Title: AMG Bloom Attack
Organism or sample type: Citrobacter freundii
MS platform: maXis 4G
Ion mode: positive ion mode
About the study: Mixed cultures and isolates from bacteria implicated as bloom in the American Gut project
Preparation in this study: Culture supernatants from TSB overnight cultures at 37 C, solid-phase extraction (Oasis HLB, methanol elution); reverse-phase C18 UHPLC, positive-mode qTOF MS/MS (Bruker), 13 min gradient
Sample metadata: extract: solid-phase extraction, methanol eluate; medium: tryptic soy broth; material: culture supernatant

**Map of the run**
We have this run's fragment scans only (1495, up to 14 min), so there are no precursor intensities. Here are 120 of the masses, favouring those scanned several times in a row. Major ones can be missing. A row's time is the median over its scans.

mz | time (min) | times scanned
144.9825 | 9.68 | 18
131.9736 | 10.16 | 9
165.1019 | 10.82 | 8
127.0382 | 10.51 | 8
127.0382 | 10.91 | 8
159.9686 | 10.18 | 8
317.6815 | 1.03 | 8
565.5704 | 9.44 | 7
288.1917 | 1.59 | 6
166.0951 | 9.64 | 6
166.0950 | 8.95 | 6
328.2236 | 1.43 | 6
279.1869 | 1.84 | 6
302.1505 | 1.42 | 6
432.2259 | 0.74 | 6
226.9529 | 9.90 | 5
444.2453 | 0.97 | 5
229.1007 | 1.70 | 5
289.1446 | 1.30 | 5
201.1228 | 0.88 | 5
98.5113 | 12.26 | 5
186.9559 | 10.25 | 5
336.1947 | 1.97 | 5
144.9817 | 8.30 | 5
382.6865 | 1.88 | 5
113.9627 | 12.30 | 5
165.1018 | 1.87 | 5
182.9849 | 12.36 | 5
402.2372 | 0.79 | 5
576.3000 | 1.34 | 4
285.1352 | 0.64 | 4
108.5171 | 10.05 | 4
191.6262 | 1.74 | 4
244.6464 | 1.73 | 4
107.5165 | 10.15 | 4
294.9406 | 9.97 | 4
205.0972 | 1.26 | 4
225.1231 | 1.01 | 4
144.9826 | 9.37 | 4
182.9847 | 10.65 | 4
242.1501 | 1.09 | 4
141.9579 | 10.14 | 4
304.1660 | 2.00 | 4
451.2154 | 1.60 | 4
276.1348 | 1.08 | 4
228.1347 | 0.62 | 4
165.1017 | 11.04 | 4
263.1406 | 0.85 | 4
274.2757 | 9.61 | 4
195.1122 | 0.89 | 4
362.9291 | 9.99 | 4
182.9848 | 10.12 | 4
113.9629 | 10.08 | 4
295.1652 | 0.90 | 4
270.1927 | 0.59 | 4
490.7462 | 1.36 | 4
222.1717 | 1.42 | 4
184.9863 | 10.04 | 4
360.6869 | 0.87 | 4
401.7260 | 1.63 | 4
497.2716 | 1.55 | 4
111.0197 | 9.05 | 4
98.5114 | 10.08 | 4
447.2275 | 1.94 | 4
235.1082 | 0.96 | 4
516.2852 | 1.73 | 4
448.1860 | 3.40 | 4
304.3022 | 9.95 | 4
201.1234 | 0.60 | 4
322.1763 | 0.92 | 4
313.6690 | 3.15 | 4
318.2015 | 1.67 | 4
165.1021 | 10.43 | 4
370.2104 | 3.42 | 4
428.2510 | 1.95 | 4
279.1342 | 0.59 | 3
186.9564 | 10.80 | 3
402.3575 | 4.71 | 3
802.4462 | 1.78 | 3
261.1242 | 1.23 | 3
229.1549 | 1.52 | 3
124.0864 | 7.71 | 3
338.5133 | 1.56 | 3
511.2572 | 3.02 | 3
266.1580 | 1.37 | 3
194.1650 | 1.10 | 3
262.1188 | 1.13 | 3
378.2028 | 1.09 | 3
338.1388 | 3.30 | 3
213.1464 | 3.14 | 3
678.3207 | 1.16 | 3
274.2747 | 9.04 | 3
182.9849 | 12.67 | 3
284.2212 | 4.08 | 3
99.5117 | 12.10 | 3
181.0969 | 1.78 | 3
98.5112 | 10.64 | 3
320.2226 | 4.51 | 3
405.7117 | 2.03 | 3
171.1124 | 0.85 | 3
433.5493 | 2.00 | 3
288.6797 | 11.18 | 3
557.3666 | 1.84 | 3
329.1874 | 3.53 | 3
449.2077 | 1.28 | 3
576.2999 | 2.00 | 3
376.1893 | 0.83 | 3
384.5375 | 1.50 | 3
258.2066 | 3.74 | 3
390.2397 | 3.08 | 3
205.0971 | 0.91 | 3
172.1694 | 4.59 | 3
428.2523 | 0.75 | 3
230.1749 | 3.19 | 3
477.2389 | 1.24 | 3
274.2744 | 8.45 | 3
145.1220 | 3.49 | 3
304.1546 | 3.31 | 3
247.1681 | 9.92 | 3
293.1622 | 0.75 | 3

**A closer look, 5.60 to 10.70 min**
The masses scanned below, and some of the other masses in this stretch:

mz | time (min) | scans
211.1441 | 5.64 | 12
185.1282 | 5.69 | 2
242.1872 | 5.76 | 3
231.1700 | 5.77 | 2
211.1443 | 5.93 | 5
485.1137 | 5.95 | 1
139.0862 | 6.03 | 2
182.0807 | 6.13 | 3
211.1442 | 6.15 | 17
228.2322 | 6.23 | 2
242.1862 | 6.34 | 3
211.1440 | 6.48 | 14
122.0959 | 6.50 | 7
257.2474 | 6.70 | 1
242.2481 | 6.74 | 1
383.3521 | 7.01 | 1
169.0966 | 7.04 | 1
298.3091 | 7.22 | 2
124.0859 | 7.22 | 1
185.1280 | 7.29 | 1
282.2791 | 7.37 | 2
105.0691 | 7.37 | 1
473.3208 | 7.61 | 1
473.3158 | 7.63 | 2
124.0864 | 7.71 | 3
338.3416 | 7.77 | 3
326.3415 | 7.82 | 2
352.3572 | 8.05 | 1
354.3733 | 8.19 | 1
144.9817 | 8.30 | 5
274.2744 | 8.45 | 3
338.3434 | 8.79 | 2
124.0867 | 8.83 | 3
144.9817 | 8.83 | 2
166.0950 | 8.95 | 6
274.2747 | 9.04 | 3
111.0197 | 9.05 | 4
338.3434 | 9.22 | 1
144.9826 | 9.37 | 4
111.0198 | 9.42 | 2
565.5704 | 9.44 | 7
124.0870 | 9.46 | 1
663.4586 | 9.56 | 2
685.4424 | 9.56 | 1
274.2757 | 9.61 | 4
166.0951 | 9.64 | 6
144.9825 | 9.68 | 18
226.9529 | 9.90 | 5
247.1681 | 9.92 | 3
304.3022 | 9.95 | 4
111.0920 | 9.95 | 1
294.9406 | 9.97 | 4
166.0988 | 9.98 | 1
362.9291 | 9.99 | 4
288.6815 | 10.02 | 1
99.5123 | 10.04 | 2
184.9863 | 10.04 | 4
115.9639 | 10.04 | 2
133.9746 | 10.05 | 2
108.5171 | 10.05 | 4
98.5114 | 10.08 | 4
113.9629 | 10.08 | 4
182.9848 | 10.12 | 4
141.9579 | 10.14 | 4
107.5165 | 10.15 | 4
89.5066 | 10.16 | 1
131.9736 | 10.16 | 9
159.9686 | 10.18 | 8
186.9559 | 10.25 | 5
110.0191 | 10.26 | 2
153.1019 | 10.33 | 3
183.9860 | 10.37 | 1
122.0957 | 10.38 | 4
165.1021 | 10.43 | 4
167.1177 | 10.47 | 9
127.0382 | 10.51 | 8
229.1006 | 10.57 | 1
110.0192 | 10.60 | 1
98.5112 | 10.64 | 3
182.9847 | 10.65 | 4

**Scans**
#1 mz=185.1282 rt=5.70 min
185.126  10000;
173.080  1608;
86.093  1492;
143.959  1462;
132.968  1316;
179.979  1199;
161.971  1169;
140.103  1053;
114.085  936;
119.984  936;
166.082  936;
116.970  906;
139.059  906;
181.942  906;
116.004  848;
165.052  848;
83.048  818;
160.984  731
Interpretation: Best ion formula, uncertain: C9H17N2O2+.

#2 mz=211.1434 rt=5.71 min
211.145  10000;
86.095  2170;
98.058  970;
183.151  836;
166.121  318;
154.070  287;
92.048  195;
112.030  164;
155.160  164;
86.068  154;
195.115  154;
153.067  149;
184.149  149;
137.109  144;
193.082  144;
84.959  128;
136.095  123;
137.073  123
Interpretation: Neutral losses: CH3NO to 166.121. Fragments with one fitting formula: 86.095 C5H12N+. Possible markers: 86.095 (leucine or isoleucine immonium). Formula: undetermined. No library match.

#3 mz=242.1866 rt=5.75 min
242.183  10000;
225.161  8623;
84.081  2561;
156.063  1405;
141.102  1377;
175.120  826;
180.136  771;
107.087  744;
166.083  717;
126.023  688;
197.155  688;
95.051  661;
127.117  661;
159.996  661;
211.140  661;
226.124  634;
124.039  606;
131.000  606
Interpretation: Ion C12H24N3O2+, likely [M+H]+ of C12H23N3O2; structure open.

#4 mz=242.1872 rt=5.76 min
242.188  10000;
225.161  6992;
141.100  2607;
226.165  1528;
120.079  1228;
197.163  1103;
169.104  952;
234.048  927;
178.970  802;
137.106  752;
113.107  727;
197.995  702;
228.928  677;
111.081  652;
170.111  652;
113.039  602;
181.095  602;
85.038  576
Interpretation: Neutral losses: NH3 to 225.161. Fragments with one fitting formula: 113.107 C6H13N2+, 111.081 C7H11O+. Formula: undetermined. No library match.

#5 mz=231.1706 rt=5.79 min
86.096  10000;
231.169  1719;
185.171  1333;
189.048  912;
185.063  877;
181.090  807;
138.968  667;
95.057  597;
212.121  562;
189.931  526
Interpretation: Best ion formula, uncertain: C11H23N2O3+. Confidence 0.51.
Peaks:
- 231.169: C11H23N2O3+ precursor
- 86.096: C5H12N+
Candidates for C11H22N2O3 [M+H]+, with the chance of each:
- Leucylvaline, CC(C)CC(N)C(=O)NC(C(=O)O)C(C)C: 14%
- none of these: 86%

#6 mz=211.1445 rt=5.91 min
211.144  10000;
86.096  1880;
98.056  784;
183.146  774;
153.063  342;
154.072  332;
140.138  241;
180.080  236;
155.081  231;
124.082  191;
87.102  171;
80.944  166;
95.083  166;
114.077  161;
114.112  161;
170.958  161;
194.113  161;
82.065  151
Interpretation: Composition C11H19N2O2+; not identified further.

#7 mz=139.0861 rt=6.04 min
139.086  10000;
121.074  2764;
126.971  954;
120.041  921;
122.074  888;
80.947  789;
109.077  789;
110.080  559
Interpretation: Composition C7H11N2O+; not identified further. A better scan would help confirm this.

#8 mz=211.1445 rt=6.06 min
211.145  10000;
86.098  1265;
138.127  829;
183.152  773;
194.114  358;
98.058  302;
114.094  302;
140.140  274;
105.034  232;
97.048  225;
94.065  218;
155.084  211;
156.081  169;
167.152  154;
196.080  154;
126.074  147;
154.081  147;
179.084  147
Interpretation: Fragments with one fitting formula: 138.127 C9H16N+, 94.065 C6H8N+. Formula: undetermined. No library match.

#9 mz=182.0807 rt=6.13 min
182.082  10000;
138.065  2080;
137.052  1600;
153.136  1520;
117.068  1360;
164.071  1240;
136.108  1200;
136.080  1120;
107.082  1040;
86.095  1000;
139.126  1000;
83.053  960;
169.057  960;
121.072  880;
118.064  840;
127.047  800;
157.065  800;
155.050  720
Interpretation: Neutral losses: CH2O2 + H2O to 118.064. Fragments with one fitting formula: 118.064 C8H8N+. Formula: undetermined. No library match.

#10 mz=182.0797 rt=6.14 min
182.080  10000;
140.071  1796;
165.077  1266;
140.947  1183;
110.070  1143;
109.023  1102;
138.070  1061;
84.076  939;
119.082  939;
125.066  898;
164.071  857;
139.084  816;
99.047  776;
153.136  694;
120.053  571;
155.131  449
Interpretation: Best ion formula, uncertain: C9H12NO3+. A better scan would help confirm this.

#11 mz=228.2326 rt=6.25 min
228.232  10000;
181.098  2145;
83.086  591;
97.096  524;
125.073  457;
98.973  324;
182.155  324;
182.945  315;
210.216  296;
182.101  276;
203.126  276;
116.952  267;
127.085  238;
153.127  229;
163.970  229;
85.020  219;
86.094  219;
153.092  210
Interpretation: Best ion formula, uncertain: C14H30NO+. A better scan would help confirm this.

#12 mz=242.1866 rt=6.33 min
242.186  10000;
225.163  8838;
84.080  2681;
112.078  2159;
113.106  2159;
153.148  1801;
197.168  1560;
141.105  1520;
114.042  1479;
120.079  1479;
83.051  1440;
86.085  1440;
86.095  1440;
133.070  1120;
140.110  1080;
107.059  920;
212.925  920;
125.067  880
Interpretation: Best ion formula, uncertain: C12H24N3O2+. A better scan would help confirm this.

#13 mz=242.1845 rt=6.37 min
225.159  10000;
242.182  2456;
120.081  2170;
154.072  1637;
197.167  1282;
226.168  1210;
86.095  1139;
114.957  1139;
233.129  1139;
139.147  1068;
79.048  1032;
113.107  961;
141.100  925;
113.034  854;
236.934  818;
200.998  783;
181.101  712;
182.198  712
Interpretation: Best ion formula, uncertain: C12H24N3O2+. A better scan would help confirm this. Confidence 0.73.
Peaks:
- 225.159: C12H21N2O2+
- 154.072: C7H10N2O2+•
- 141.100: C7H13N2O+
- 139.147: C10H19+
- 120.081: C8H10N+
- 113.107: C6H13N2+
- 113.034: C4H5N2O2+
- 86.095: C5H12N+

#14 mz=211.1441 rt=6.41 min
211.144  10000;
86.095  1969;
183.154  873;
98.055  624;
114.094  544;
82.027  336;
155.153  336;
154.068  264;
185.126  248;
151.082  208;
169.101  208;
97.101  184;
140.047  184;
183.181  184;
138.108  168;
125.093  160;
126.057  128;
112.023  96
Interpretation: Ion C11H19N2O2+, likely [M+H]+ of C11H18N2O2; structure open.

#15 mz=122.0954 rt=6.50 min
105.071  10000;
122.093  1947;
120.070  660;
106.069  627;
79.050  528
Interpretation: Composition C8H12N+; not identified further. A better scan would help confirm this.

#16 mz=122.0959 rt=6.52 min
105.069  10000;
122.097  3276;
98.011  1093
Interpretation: Composition C8H12N+; not identified further. A better scan would help confirm this. Confidence 0.96.
Peaks:
- 122.097: C8H12N+ precursor
- 105.069: C8H9+

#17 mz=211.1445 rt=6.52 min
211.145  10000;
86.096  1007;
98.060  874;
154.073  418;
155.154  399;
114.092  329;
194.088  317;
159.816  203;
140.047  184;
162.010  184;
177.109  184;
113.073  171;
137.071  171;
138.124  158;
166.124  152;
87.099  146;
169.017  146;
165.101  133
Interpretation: Neutral losses: C2H6O to 165.101. Fragments with one fitting formula: 155.154 C9H19N2+, 86.096 C5H12N+. Possible markers: 86.096 (leucine or isoleucine immonium). Candidate ion formulas, none certain: C11H19N2O2+ 0.35. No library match.

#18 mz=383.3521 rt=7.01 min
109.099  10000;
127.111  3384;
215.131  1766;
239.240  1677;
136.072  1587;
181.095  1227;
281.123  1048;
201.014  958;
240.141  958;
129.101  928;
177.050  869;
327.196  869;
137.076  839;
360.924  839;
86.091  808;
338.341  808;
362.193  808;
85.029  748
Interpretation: Composition C24H47O3+; not identified further. Confidence 0.97.
Peaks:
- 127.111: C8H15O+
- 109.099: C8H13+
- 85.029: C4H5O2+

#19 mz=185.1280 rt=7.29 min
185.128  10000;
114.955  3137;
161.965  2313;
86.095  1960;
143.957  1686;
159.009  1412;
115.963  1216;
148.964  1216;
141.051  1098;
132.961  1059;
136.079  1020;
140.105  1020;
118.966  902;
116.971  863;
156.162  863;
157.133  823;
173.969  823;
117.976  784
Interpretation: Best ion formula, uncertain: C9H17N2O2+. This spectrum alone may not be enough to confirm it.

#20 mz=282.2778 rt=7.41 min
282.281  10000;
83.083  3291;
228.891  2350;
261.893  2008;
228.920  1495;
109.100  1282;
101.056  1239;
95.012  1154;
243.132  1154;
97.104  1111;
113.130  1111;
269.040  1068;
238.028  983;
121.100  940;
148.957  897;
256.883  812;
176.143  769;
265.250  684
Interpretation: Neutral losses: NH3 to 265.250. Formula: undetermined. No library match.

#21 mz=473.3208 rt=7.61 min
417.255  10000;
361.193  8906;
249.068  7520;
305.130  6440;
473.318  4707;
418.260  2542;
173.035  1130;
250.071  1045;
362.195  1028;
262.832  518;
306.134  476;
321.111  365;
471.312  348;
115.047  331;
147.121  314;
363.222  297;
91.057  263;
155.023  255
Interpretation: Ion C29H46O3P+, likely [M+H]+ of C29H45O3P; structure open. Confidence 0.91. Likely class: Benzene and substituted derivatives.
Peaks:
- 473.318: C29H46O3P+ precursor
- 417.255: C25H38O3P+
- 361.193: C21H30O3P+
- 305.130: C17H22O3P+
- 173.035: C7H10O3P+
Candidates for C29H45O3P [M+H]+, with the chance of each:
- CC(C)(C)c1ccc(OP(C)(=O)Oc2ccc(C(C)(C)C)cc2C(C)(C)C)c(C(C)(C)C)c1: 25%
- bis(2,4-ditert-butylphenyl) methyl phosphite, COP(Oc1ccc(C(C)(C)C)cc1C(C)(C)C)Oc1ccc(C(C)(C)C)cc1C(C)(C)C: 14%
- Cc1cc(C(C)(C)C)c(OP(O)Oc2ccc(C(C)(C)C)cc2C(C)(C)C)c(C(C)(C)C)c1: 11%
- none of these: 50%

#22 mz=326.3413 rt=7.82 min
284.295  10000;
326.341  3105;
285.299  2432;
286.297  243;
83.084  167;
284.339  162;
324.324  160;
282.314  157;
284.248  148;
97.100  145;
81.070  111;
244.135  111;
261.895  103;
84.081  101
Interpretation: Ion C21H44NO+, likely [M+H]+ of C21H43NO; structure open. Confidence 0.97.
Peaks:
- 326.341: C21H44NO+ precursor
- 284.295: C18H38NO+
Candidates for C21H43NO [M+H]+, with the chance of each:
- N-propan-2-yloctadecanamide, CCCCCCCCCCCCCCCCCC(=O)NC(C)C: 33%
- 16-methyl-N-propan-2-ylheptadecanamide, CC(C)CCCCCCCCCCCCCCC(=O)NC(C)C: 3%
- none of these: 64%

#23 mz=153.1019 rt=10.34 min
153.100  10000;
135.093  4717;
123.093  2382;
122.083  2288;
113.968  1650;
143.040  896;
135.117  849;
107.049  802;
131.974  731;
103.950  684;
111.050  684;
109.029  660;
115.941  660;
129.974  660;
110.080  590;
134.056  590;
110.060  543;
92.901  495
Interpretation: Best ion formula, uncertain: C8H13N2O+.

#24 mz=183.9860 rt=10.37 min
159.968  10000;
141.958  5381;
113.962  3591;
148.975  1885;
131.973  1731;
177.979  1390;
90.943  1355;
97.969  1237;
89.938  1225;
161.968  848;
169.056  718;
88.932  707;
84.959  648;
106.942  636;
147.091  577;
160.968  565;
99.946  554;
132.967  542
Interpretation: Likely inorganic or metal-containing ion. Confidence 0.80.

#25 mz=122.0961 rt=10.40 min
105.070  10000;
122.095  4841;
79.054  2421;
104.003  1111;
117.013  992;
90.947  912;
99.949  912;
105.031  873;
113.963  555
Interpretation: Composition C8H12N+; not identified further. A better scan would help confirm this. Confidence 0.91.
Peaks:
- 122.095: C8H12N+ precursor
- 105.070: C8H9+
- 79.054: C6H7+

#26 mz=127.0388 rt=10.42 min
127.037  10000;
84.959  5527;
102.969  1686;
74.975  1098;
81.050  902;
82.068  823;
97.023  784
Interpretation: Best ion formula, uncertain: C6H7O3+. A better scan would help confirm this.

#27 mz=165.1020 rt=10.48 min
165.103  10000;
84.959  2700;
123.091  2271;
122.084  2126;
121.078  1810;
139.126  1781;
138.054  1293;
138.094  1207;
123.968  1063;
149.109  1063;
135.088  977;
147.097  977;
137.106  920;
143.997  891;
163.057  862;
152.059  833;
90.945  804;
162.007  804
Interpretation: Neutral losses: CO to 137.106, C2H2O to 123.091. Fragments with one fitting formula: 137.106 C8H13N2+, 123.091 C7H11N2+. Formula: undetermined. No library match.

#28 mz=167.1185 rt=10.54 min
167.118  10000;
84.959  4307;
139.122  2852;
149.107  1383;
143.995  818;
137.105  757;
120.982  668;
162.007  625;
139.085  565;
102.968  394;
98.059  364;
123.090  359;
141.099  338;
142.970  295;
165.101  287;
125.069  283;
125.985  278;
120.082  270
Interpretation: Ion C9H15N2O+, likely [M+H]+ of C9H14N2O; structure open.

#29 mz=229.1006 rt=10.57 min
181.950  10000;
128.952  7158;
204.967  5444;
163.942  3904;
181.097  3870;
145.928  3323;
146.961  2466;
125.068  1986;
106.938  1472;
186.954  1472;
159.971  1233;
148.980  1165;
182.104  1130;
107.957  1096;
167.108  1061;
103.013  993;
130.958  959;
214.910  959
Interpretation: Best ion formula, uncertain: C10H17N2O2S+. This spectrum alone may not be enough to confirm it. Much of the strong signal is not assigned to this ion.

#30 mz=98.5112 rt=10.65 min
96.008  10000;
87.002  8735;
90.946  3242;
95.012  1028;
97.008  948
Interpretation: Formula: undetermined. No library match.

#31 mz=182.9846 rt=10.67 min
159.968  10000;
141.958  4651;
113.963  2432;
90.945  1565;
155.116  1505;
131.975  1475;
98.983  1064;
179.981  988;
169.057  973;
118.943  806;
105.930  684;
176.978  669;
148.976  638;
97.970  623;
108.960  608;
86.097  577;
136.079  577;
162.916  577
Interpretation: Likely inorganic or metal-containing ion. Confidence 0.80.

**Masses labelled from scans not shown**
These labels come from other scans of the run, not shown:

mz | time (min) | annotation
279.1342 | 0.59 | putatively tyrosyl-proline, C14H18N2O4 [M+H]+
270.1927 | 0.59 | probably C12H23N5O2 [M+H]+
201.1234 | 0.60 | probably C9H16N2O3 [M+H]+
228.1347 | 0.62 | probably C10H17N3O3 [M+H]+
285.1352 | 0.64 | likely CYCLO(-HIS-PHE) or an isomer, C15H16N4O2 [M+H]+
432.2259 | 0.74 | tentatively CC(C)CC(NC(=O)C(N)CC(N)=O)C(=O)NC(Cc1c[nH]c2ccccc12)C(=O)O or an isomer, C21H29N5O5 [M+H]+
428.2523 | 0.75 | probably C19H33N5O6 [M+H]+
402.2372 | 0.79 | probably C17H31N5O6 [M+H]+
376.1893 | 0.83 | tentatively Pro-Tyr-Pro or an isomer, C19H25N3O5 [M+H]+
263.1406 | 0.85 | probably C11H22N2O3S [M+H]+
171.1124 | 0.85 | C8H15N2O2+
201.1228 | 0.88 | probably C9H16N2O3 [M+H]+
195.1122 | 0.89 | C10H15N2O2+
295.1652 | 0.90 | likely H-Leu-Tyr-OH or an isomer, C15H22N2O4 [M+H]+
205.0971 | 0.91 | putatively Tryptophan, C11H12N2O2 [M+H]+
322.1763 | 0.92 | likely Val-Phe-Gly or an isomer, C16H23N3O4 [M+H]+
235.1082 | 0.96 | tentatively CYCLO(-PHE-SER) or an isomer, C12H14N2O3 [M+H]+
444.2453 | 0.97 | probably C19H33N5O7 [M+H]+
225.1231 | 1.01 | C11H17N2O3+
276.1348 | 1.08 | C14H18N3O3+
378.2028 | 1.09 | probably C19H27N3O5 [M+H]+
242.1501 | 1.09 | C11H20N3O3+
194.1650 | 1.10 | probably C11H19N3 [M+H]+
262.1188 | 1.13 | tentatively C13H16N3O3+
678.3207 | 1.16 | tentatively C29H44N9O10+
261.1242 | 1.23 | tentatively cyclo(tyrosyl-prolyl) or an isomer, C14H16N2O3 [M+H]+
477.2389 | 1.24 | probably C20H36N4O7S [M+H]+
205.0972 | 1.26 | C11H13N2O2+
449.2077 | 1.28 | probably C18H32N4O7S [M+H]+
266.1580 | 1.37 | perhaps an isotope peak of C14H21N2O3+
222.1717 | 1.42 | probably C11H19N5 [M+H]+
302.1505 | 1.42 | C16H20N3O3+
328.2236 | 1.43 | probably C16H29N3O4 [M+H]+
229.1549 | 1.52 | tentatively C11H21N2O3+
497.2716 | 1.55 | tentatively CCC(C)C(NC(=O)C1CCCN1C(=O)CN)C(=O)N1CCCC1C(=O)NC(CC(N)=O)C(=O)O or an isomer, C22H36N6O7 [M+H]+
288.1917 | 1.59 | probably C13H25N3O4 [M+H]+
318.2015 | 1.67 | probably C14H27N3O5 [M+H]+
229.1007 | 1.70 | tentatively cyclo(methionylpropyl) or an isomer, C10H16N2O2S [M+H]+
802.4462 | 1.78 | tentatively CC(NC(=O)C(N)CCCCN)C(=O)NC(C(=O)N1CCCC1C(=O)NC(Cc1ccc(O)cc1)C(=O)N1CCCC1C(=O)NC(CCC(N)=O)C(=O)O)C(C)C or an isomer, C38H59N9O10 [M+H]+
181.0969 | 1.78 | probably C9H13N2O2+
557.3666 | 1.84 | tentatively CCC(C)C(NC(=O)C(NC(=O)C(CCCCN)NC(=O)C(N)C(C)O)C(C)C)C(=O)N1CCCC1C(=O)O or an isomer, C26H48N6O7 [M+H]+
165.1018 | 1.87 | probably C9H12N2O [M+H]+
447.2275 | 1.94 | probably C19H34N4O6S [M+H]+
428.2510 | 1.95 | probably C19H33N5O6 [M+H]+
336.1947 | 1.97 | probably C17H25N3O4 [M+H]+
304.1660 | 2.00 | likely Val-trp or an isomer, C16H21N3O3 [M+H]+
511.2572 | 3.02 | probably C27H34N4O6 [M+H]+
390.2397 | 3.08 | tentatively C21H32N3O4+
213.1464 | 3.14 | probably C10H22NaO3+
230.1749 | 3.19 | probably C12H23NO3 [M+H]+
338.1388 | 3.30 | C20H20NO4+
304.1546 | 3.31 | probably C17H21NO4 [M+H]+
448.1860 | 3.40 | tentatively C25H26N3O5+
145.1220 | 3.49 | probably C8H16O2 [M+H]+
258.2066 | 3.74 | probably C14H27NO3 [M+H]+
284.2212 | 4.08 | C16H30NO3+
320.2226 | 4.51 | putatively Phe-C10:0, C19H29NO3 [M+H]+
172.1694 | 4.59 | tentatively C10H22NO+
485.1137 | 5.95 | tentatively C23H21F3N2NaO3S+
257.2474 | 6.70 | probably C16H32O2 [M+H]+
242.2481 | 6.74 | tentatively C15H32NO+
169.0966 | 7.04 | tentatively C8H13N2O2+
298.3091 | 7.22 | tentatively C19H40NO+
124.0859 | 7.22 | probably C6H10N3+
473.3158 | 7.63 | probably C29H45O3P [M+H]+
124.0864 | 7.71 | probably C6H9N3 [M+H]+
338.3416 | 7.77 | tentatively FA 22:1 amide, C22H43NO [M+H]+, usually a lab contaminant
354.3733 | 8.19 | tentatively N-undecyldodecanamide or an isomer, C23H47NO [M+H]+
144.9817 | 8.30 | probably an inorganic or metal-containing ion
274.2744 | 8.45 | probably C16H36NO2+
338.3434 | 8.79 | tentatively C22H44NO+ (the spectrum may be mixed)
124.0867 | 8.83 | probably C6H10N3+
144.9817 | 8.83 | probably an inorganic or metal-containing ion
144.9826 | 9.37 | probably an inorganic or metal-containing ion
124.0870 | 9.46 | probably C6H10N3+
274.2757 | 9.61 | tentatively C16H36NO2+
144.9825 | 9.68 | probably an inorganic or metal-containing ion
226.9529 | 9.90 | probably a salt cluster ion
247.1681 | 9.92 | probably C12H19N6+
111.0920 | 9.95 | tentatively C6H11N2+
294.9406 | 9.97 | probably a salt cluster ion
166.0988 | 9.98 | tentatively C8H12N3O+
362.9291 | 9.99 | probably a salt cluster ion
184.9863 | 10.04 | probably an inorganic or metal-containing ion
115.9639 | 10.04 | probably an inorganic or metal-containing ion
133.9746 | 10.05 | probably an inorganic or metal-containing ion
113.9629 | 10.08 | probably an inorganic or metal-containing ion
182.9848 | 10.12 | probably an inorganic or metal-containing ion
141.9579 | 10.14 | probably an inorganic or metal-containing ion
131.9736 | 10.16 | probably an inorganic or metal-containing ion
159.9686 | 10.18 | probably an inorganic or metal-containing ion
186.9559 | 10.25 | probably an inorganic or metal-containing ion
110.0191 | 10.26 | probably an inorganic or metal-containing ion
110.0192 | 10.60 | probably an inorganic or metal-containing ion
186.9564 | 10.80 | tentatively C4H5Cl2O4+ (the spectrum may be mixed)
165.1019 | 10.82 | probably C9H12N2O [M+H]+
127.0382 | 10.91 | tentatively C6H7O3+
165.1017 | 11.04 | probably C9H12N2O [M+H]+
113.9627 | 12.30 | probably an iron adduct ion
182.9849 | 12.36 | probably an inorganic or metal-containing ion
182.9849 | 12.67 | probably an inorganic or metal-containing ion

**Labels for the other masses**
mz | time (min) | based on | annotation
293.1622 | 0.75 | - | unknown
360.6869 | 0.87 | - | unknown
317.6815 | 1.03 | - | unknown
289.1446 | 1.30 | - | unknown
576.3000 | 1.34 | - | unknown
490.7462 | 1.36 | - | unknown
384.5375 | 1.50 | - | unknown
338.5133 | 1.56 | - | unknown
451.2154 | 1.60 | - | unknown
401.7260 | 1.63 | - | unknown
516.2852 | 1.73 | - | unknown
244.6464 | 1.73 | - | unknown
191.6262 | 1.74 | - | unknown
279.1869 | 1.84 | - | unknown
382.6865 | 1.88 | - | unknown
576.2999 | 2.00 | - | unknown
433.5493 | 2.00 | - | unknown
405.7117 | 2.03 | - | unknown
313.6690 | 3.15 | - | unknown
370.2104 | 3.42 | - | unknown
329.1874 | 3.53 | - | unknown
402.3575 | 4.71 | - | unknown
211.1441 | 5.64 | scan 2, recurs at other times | unknown (perhaps background, or a peak's tail)
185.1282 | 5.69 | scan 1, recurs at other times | tentatively C9H17N2O2+ (perhaps background, or a peak's tail)
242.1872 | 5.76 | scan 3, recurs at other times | probably C12H23N3O2 [M+H]+ (perhaps background, or a peak's tail)
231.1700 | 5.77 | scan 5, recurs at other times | tentatively C11H23N2O3+ (perhaps background, or a peak's tail)
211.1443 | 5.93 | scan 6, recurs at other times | probably C11H19N2O2+ (perhaps background, or a peak's tail)
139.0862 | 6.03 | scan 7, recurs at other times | probably C7H11N2O+ (perhaps background, or a peak's tail)
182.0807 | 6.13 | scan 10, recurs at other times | tentatively C9H12NO3+ (perhaps background, or a peak's tail)
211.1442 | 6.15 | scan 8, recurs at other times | unknown (perhaps background, or a peak's tail)
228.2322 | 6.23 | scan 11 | tentatively C14H30NO+
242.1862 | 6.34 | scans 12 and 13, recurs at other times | tentatively C12H24N3O2+ (perhaps background, or a peak's tail)
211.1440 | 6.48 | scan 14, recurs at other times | probably C11H18N2O2 [M+H]+ (perhaps background, or a peak's tail)
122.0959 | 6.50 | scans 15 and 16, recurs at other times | probably C8H12N+ (perhaps background, or a peak's tail)
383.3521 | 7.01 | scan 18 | C24H47O3+
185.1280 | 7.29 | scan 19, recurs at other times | tentatively C9H17N2O2+ (perhaps background, or a peak's tail)
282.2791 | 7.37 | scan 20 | unknown
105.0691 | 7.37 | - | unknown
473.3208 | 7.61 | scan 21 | probably C29H45O3P [M+H]+
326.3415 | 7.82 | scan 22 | probably C21H43NO [M+H]+
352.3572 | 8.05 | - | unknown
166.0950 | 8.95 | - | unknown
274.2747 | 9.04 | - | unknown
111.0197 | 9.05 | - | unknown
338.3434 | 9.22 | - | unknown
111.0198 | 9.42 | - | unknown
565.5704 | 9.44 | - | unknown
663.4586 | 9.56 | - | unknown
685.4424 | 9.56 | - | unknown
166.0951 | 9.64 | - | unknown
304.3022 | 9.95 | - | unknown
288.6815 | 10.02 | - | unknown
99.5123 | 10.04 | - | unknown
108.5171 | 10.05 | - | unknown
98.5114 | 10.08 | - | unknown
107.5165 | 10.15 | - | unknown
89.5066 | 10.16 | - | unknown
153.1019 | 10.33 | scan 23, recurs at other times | tentatively C8H13N2O+ (perhaps background, or a peak's tail)
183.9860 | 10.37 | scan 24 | probably an inorganic or metal-containing ion
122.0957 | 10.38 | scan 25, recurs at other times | probably C8H12N+ (perhaps background, or a peak's tail)
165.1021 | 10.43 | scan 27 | unknown
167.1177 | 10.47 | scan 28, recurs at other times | probably C9H14N2O [M+H]+ (perhaps background, or a peak's tail)
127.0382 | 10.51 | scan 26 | tentatively C6H7O3+
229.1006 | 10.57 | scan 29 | tentatively C10H17N2O2S+ (the spectrum may be mixed)
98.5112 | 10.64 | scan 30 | unknown
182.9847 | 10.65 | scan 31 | probably an inorganic or metal-containing ion
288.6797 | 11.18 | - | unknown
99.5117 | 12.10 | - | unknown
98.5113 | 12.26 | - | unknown